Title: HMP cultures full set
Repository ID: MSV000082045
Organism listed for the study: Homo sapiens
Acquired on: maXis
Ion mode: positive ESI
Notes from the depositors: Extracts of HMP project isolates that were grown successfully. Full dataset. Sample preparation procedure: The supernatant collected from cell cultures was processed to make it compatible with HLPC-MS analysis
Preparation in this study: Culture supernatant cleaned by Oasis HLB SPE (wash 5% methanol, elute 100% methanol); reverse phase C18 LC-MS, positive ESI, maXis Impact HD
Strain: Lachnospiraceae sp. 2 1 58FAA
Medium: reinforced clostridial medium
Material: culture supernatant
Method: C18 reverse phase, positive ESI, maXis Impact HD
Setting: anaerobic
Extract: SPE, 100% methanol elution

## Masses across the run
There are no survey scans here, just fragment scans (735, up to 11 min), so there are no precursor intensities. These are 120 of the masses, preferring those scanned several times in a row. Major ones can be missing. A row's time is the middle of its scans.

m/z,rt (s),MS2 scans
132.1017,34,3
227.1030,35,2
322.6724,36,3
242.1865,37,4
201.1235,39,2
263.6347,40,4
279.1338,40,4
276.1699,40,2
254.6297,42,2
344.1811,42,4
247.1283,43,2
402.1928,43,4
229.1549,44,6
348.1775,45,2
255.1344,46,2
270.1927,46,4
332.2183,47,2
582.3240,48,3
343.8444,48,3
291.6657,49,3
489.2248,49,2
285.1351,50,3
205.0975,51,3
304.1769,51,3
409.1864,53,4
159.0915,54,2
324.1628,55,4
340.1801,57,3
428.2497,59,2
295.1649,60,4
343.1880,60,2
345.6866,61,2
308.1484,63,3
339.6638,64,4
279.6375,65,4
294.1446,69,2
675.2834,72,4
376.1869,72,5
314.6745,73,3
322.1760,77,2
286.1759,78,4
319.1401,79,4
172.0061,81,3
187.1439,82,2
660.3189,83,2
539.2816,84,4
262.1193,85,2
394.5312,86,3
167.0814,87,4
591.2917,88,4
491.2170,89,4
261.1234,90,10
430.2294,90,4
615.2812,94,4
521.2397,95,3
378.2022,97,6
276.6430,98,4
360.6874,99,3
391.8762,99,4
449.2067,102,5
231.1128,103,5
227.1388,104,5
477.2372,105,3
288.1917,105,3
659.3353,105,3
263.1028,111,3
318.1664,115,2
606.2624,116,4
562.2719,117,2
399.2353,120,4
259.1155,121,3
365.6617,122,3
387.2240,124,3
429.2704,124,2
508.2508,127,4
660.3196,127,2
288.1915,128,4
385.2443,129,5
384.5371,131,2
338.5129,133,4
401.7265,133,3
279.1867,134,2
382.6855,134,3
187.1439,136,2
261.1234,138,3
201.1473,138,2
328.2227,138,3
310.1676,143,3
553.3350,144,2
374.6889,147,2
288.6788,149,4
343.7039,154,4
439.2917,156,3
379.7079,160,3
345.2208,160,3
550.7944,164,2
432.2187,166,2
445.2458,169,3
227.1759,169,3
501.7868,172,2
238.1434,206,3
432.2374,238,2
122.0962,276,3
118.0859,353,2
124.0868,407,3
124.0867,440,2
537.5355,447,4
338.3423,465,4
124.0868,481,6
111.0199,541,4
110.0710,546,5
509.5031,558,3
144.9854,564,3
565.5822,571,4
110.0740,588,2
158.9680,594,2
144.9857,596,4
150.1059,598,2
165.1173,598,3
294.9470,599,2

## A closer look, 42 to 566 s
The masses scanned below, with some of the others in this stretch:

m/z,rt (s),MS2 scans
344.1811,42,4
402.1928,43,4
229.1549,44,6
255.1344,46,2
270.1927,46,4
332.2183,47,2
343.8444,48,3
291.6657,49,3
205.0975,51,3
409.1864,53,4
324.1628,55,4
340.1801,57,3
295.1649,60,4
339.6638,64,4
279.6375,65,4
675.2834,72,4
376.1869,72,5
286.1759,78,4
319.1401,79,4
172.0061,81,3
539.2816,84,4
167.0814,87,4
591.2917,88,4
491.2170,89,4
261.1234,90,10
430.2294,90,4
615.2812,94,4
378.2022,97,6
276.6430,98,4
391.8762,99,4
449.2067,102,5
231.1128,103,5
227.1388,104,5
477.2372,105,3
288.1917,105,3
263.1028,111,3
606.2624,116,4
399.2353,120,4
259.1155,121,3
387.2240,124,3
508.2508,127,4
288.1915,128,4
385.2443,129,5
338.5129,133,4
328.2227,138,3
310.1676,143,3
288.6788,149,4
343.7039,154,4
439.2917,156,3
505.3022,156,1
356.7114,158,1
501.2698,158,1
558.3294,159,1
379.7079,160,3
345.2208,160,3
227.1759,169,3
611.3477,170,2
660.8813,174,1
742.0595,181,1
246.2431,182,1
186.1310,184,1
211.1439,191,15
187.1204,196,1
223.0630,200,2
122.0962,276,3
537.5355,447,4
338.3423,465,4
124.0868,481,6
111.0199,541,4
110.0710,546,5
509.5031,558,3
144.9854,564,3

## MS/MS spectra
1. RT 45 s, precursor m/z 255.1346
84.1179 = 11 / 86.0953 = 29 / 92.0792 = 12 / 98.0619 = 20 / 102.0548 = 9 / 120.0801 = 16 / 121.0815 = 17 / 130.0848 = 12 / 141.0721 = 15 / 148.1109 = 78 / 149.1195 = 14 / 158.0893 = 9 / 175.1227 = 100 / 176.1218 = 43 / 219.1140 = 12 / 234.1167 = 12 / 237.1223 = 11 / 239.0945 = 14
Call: [M+H]+ of C12H18N2O4; best candidate, uncertain: pyrraline, NC(CCCCn1c(C=O)ccc1CO)C(=O)O. Class: Carboxylic acids and derivatives. This scan alone may not settle the call.
Candidates for C12H18N2O4 [M+H]+, with the chance of each: pyrraline, NC(CCCCn1c(C=O)ccc1CO)C(=O)O, p=62%; none of these, p=38%
Fragment ions: 86.0953: C5H12N+; 102.0548: C4H8NO2+; 120.0801: C8H10N+; 130.0848: C6H12NO2+; 148.1109: C10H14N+; 149.1195: C10H15N+•; 175.1227: C11H15N2+ (loss of CH4O4); 237.1223: C12H17N2O3+ (loss of H2O)

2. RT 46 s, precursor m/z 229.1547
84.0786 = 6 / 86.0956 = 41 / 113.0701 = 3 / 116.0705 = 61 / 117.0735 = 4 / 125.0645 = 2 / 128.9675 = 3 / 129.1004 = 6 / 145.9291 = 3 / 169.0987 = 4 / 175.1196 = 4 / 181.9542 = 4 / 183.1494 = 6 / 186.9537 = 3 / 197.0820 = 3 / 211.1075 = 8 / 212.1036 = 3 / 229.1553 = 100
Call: C11H21N2O3+; most likely C11H20N2O3 as [M+H]+. No structure assigned. This scan alone may not settle the call.
Fragment ions: 86.0956: C5H12N+; 113.0701: C5H9N2O+; 116.0705: C5H10NO2+; 183.1494: C10H19N2O+ (loss of CH2O2); 229.1553: precursor

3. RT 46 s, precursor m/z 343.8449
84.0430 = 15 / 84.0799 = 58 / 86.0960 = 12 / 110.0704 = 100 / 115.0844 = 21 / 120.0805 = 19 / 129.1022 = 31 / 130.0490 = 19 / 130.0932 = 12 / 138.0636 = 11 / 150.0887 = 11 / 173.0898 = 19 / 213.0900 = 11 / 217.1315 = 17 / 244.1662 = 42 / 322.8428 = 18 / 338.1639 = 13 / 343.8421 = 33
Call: Fragments with one fitting formula: 130.0490 C5H8NO3+, 120.0805 C8H10N+, 86.0960 C5H12N+, 84.0799 C5H10N+. Often a marker: 120.0805 (phenylalanine immonium), 84.0799 (lysine or pipecolate immonium); isomers are possible.

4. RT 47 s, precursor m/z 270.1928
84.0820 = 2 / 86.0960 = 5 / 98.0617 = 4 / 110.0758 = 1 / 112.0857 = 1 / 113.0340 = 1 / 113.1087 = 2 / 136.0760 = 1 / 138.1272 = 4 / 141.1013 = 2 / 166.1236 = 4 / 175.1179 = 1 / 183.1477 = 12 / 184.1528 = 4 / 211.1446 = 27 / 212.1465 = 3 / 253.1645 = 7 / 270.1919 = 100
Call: [M+H]+ of C12H23N5O2; a weak lead is cyclo(L-Leu-Arg), CC(C)CC1NC(=O)C(CCCNC(=N)N)NC1=O or something close to it.
Candidates for C12H23N5O2 [M+H]+, with the chance of each: cyclo(L-Leu-Arg), CC(C)CC1NC(=O)C(CCCNC(=N)N)NC1=O, p=44%; CCC(C)C1NC(=O)C(CCCNC(=N)N)NC1=O (in silico), p=7%; none of these, p=49%
Fragment ions: 86.0960: C5H12N+; 112.0857: C5H10N3+; 113.0340: C4H5N2O2+; 136.0760: C8H10NO+; 138.1272: C9H16N+; 141.1013: C7H13N2O+; 175.1179: C6H15N4O2+ (loss of C6H9N); 183.1477: C10H19N2O+ (loss of C2H5N3O); 211.1446: C11H19N2O2+ (loss of CH5N3); 253.1645: C12H21N4O2+ (loss of NH3); 270.1919: precursor

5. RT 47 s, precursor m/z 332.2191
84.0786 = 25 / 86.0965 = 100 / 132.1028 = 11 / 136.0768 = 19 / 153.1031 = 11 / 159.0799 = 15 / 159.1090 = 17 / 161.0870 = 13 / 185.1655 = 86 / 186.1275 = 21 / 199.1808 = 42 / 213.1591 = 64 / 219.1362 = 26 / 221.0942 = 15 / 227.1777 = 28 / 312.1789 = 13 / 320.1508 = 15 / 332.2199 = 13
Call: C15H30N3O5+; most likely C15H29N3O5 as [M+H]+. No structure assigned. This scan alone may not settle the call.
Fragment ions: 86.0965: C5H12N+; 159.0799: C11H11O+; 185.1655: C10H21N2O+; 186.1275: C13H16N+; 199.1808: C11H23N2O+; 213.1591: C11H21N2O2+; 332.2199: precursor

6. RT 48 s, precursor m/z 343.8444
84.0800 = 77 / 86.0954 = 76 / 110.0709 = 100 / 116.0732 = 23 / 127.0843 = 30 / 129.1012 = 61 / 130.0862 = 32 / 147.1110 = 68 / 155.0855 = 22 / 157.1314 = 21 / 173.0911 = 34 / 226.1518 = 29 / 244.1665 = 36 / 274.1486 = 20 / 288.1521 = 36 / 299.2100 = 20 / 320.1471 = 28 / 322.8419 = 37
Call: Fragments with one fitting formula: 86.0954 C5H12N+, 84.0800 C5H10N+. Often a marker: 86.0954 (leucine or isoleucine immonium), 84.0800 (lysine or pipecolate immonium); isomers are possible.

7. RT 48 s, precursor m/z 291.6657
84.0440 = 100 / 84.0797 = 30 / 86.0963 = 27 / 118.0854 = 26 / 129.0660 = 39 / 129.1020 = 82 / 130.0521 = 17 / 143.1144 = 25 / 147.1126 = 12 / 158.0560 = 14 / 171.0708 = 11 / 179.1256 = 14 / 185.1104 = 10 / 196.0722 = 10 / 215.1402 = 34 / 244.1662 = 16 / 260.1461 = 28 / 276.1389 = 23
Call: Fragments with one fitting formula: 86.0963 C5H12N+, 84.0797 C5H10N+, 84.0440 C4H6NO+. Often a marker: 86.0963 (leucine or isoleucine immonium), 84.0797 (lysine or pipecolate immonium), 84.0440 (glutamate or glutamine fragment); isomers are possible.

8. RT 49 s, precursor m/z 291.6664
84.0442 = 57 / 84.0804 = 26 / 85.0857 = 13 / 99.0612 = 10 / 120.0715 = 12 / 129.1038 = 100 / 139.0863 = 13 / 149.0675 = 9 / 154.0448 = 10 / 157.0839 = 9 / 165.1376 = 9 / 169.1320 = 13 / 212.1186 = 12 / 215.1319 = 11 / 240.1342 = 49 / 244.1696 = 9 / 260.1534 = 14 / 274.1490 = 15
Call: Fragments with one fitting formula: 84.0804 C5H10N+, 84.0442 C4H6NO+. Often a marker: 84.0804 (lysine or pipecolate immonium), 84.0442 (glutamate or glutamine fragment); isomers are possible.

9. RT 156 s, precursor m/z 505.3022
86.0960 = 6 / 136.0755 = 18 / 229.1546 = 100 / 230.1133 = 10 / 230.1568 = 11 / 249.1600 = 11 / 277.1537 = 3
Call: [M+H]+ of C26H40N4O6; a weak lead is CCC(C)C(NC(=O)C1CCCN1C(=O)C(NC(=O)C(N)Cc1ccc(O)cc1)C(C)CC)C(=O)O or something close to it. Class: Polypeptides.
Candidates for C26H40N4O6 [M+H]+, with the chance of each: CCC(C)C(NC(=O)C1CCCN1C(=O)C(NC(=O)C(N)Cc1ccc(O)cc1)C(C)CC)C(=O)O, p=38%; CCC(C)C(NC(=O)C1CCCN1C(=O)C(CC(C)C)NC(=O)C(N)Cc1ccc(O)cc1)C(=O)O (in silico), p=3%; CCC(C)C(NC(=O)C(N)Cc1ccc(O)cc1)C(=O)N1CCCC1C(=O)NC(CC(C)C)C(=O)O (in silico), p=3%; none of these, p=56%
Fragment ions: 86.0960: C5H12N+; 136.0755: C8H10NO+; 229.1546: C11H21N2O3+; 230.1133: C9H16N3O4+; 249.1600: C14H21N2O2+

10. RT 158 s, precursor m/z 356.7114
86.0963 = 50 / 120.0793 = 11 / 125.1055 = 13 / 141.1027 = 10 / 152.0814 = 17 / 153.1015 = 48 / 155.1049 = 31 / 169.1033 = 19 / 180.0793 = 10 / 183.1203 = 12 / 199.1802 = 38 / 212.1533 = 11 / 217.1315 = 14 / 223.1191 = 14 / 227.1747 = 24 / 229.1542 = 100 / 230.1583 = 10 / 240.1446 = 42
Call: Fragments with one fitting formula: 141.1027 C7H13N2O+, 86.0963 C5H12N+. Often a marker: 86.0963 (leucine or isoleucine immonium); isomers are possible.

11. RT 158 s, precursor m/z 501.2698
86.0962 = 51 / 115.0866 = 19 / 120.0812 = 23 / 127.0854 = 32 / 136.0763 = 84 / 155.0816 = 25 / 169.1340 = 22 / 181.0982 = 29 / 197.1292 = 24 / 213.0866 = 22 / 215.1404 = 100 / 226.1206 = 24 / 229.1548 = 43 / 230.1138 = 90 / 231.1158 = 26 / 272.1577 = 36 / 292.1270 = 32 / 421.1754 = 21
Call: Fragments with one fitting formula: 169.1340 C9H17N2O+, 136.0763 C8H10NO+, 120.0812 C8H10N+, 115.0866 C5H11N2O+, 86.0962 C5H12N+. Often a marker: 136.0763 (tyrosine immonium), 120.0812 (phenylalanine immonium), 86.0962 (leucine or isoleucine immonium); isomers are possible.

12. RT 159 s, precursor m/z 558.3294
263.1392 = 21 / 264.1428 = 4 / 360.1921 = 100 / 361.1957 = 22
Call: Likely CC(C)C(N)C(=O)NC(C(=O)N1CCCC1C(=O)N1CCCC1C(=O)NC(Cc1ccccc1)C(=O)O)C(C)C or a close isomer (C29H43N5O6, [M+H]+).
Fragment ions: 263.1392: C14H19N2O3+; 360.1921: C19H26N3O4+

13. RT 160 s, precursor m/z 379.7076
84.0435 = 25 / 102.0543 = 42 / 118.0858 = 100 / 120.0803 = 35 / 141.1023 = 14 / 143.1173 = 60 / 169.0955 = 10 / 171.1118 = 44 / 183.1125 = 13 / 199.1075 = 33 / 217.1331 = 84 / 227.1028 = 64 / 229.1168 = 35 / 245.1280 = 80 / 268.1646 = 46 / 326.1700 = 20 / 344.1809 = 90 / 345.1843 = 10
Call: Fragments with one fitting formula: 120.0803 C8H10N+, 118.0858 C5H12NO2+, 102.0543 C4H8NO2+. Often a marker: 120.0803 (phenylalanine immonium); isomers are possible.

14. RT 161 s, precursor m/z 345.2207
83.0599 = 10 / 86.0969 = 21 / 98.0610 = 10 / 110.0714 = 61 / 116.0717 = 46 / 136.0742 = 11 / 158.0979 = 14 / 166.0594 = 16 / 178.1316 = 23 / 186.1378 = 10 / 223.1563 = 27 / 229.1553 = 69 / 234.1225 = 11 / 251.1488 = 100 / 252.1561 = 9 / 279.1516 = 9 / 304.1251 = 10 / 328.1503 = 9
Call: Fragments with one fitting formula: 86.0969 C5H12N+, 83.0599 C4H7N2+. Often a marker: 86.0969 (leucine or isoleucine immonium); isomers are possible.

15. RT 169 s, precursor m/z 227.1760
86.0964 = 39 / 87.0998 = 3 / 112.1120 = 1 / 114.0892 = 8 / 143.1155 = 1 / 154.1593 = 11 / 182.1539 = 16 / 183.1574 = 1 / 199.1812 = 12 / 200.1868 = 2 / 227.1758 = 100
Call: [M+H]+ of C12H22N2O2; a weak lead is Cyclo(L-leucyl-leucyl), CC(C)CC1NC(=O)C(CC(C)C)NC1=O or something close to it.
Fragment ions: 86.0964: C5H12N+; 154.1593: C10H20N+ (loss of C2H3NO2); 182.1539: C11H20NO+ (loss of CH3NO); 199.1812: C11H23N2O+ (loss of CO); 227.1758: precursor

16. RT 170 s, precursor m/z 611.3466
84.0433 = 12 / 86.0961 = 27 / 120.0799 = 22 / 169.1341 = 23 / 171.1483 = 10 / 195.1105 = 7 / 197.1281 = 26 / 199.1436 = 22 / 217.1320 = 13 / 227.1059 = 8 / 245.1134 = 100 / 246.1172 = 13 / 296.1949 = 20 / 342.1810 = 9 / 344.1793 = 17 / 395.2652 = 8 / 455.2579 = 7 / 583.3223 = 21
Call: Fragments with one fitting formula: 169.1341 C9H17N2O+, 120.0799 C8H10N+, 86.0961 C5H12N+. Often a marker: 120.0799 (phenylalanine immonium), 86.0961 (leucine or isoleucine immonium); isomers are possible.

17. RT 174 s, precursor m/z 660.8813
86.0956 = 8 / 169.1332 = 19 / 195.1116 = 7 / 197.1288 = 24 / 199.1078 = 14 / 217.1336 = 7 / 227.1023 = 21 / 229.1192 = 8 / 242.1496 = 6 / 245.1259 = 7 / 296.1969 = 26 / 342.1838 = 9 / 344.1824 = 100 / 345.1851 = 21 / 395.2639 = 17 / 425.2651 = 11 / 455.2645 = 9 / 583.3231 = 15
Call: Fragments with one fitting formula: 86.0956 C5H12N+.

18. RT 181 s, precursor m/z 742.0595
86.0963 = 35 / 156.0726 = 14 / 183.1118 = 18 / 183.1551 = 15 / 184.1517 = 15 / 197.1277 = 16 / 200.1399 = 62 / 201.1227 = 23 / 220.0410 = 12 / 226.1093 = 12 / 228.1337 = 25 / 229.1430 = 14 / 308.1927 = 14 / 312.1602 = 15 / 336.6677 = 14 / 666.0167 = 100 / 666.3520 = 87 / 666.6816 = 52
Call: Fragments with one fitting formula: 86.0963 C5H12N+. Often a marker: 86.0963 (leucine or isoleucine immonium); isomers are possible.

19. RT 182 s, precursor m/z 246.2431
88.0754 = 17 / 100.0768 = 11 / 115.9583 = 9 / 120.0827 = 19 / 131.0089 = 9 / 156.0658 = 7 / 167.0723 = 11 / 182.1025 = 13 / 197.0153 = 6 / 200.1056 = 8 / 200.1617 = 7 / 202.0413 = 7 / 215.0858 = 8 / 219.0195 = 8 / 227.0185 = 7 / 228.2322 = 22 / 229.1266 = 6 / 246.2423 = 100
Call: C14H32NO2+; most likely C14H31NO2 as [M+H]+. No structure assigned.

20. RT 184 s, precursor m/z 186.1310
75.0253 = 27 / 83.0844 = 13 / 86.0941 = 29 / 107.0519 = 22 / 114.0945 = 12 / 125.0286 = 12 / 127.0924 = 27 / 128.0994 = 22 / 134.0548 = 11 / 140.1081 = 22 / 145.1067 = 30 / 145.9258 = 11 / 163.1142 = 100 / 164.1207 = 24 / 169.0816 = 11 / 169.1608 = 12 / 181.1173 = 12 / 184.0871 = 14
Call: Fragments with one fitting formula: 83.0844 C6H11+.

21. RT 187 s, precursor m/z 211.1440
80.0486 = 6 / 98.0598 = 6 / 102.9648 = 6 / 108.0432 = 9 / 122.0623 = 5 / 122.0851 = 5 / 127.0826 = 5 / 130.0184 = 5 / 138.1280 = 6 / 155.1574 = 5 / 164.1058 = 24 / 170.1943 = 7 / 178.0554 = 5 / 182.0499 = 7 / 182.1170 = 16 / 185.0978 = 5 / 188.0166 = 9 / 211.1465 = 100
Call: Fragments with one fitting formula: 138.1280 C9H16N+. Formula candidates: C11H19N2O2+ 0.20.

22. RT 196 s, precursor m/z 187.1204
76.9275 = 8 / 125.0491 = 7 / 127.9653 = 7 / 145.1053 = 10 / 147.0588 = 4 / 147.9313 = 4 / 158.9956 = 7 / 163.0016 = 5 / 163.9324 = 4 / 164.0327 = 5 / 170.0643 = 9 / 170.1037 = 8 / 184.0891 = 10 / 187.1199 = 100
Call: Tentative composition C10H16N2Na+. This ion alone may not settle the call.

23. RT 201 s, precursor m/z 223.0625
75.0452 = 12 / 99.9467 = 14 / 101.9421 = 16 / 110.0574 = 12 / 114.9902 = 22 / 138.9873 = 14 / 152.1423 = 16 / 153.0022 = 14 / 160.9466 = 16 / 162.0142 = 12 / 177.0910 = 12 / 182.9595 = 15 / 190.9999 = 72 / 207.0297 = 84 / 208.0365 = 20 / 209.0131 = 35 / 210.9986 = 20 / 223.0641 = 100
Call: Reads as siloxane background ion. This scan alone may not settle the call.

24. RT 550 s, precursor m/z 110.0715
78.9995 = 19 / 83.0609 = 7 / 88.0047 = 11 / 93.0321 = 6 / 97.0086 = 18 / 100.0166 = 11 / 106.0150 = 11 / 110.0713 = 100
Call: C5H8N3+; most likely C5H7N3 as [M+H]+. No structure assigned.

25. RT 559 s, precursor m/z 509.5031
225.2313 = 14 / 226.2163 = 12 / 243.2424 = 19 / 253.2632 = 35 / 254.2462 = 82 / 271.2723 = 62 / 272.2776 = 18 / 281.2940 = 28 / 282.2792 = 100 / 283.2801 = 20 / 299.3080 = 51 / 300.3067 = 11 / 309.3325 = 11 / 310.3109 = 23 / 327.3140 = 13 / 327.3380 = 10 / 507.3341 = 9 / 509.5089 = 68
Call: Formula candidates: C32H65N2O2+ 0.35.

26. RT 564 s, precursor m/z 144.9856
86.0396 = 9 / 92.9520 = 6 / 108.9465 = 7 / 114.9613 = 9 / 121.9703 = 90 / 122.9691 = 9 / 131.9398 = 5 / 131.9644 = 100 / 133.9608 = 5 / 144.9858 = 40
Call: Reads as inorganic or metal-containing ion. This scan alone may not settle the call.

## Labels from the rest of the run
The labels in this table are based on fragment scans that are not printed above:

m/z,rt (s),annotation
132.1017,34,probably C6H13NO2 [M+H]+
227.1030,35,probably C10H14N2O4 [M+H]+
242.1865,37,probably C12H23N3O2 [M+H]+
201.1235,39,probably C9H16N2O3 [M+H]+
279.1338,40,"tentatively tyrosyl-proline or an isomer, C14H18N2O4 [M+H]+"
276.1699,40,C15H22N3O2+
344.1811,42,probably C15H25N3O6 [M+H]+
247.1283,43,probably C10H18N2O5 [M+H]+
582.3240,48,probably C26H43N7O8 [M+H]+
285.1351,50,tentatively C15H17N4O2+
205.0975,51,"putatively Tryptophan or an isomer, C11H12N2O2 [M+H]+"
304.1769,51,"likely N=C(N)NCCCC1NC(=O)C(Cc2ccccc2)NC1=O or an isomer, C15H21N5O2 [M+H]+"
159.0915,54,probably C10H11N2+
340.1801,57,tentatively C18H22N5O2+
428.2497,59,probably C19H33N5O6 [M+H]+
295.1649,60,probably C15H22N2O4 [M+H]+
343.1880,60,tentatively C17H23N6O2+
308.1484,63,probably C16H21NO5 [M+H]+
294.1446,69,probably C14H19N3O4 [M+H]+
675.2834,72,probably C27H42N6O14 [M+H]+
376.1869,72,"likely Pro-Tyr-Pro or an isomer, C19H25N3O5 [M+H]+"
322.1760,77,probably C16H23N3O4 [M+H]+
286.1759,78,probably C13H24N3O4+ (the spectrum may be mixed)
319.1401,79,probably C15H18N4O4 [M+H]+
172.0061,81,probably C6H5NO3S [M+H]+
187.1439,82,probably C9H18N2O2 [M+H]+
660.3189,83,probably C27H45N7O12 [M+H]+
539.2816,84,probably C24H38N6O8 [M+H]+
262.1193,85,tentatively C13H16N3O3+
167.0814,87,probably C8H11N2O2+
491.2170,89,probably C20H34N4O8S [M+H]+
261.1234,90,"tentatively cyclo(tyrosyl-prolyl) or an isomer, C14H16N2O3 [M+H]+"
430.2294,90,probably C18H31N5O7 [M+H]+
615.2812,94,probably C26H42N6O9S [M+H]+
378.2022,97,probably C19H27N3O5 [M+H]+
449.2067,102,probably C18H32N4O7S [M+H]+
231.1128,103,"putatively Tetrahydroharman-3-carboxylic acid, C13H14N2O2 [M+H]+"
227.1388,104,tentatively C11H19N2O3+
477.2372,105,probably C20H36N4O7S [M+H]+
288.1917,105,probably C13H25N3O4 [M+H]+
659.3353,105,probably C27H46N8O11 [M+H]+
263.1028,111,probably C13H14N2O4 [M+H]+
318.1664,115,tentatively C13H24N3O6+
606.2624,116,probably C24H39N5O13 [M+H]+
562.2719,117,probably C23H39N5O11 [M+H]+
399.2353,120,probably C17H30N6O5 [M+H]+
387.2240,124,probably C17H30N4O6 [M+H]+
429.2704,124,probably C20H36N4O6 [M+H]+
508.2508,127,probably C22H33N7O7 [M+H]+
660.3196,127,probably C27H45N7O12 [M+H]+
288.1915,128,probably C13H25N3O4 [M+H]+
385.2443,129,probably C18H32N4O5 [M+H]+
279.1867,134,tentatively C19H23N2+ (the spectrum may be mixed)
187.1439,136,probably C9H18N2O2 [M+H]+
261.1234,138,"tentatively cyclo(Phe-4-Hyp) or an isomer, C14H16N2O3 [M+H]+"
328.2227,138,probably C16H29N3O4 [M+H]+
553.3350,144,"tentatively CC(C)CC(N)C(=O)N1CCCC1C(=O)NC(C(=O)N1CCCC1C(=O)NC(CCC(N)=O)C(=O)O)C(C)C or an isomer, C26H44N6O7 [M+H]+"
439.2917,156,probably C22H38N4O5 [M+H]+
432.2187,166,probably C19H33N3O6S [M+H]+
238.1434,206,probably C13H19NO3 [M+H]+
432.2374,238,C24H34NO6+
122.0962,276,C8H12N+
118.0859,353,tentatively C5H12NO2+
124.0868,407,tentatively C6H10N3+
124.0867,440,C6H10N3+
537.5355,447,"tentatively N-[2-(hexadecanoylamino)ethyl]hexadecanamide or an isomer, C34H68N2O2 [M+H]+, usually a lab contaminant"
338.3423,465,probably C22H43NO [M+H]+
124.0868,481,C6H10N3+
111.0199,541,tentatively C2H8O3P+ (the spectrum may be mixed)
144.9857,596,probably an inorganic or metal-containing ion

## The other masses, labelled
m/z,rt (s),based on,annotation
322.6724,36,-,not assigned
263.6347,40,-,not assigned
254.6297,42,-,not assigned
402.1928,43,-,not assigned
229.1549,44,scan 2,probably C11H20N2O3 [M+H]+
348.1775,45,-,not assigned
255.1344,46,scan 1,"tentatively pyrraline, C12H18N2O4 [M+H]+"
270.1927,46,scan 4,"tentatively cyclo(L-Leu-Arg) or an isomer, C12H23N5O2 [M+H]+"
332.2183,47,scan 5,probably C15H29N3O5 [M+H]+
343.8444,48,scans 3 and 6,not assigned
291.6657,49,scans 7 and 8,not assigned
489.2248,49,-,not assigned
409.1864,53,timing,probably [2M+H]+ of the molecule that gives 205.0975 (putatively Tryptophan or an isomer)
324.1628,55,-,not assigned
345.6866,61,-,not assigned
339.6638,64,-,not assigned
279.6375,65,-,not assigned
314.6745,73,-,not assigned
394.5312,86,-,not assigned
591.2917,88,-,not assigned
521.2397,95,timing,probably [2M+H]+ of the molecule that gives 261.1234 (tentatively cyclo(tyrosyl-prolyl) or an isomer)
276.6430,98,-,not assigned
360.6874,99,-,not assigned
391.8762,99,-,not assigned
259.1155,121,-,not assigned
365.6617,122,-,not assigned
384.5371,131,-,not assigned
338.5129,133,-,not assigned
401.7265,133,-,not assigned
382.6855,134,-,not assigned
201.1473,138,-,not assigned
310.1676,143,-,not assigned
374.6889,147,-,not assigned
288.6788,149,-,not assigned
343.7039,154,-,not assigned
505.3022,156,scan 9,"tentatively CCC(C)C(NC(=O)C1CCCN1C(=O)C(NC(=O)C(N)Cc1ccc(O)cc1)C(C)CC)C(=O)O or an isomer, C26H40N4O6 [M+H]+"
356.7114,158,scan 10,not assigned
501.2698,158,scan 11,not assigned
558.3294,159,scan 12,"likely CC(C)C(N)C(=O)NC(C(=O)N1CCCC1C(=O)N1CCCC1C(=O)NC(Cc1ccccc1)C(=O)O)C(C)C or an isomer, C29H43N5O6 [M+H]+"
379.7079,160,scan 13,not assigned
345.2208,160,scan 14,not assigned
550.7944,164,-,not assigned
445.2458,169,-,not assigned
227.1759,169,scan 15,"tentatively Cyclo(L-leucyl-leucyl) or an isomer, C12H22N2O2 [M+H]+"
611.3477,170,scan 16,not assigned
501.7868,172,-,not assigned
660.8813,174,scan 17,not assigned
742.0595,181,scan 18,not assigned
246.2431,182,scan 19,probably C14H31NO2 [M+H]+
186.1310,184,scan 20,not assigned
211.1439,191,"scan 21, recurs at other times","not assigned (perhaps background, or a peak's tail)"
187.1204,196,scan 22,tentatively C10H16N2Na+
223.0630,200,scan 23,probably a siloxane background ion
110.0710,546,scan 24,probably C5H7N3 [M+H]+
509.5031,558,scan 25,not assigned
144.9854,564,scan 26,probably an inorganic or metal-containing ion
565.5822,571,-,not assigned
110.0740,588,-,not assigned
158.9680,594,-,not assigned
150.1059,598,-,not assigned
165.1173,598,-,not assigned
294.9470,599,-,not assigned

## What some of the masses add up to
- At 51 s, 2 masses probably come from one molecule, putatively Tryptophan or an isomer (C11H12N2O2): 205.0975 [M+H]+ and 409.1864 [2M+H]+.
- At 90 s, 2 masses probably come from one molecule, tentatively cyclo(tyrosyl-prolyl) or an isomer (C14H16N2O3): 261.1234 [M+H]+ and 521.2397 [2M+H]+.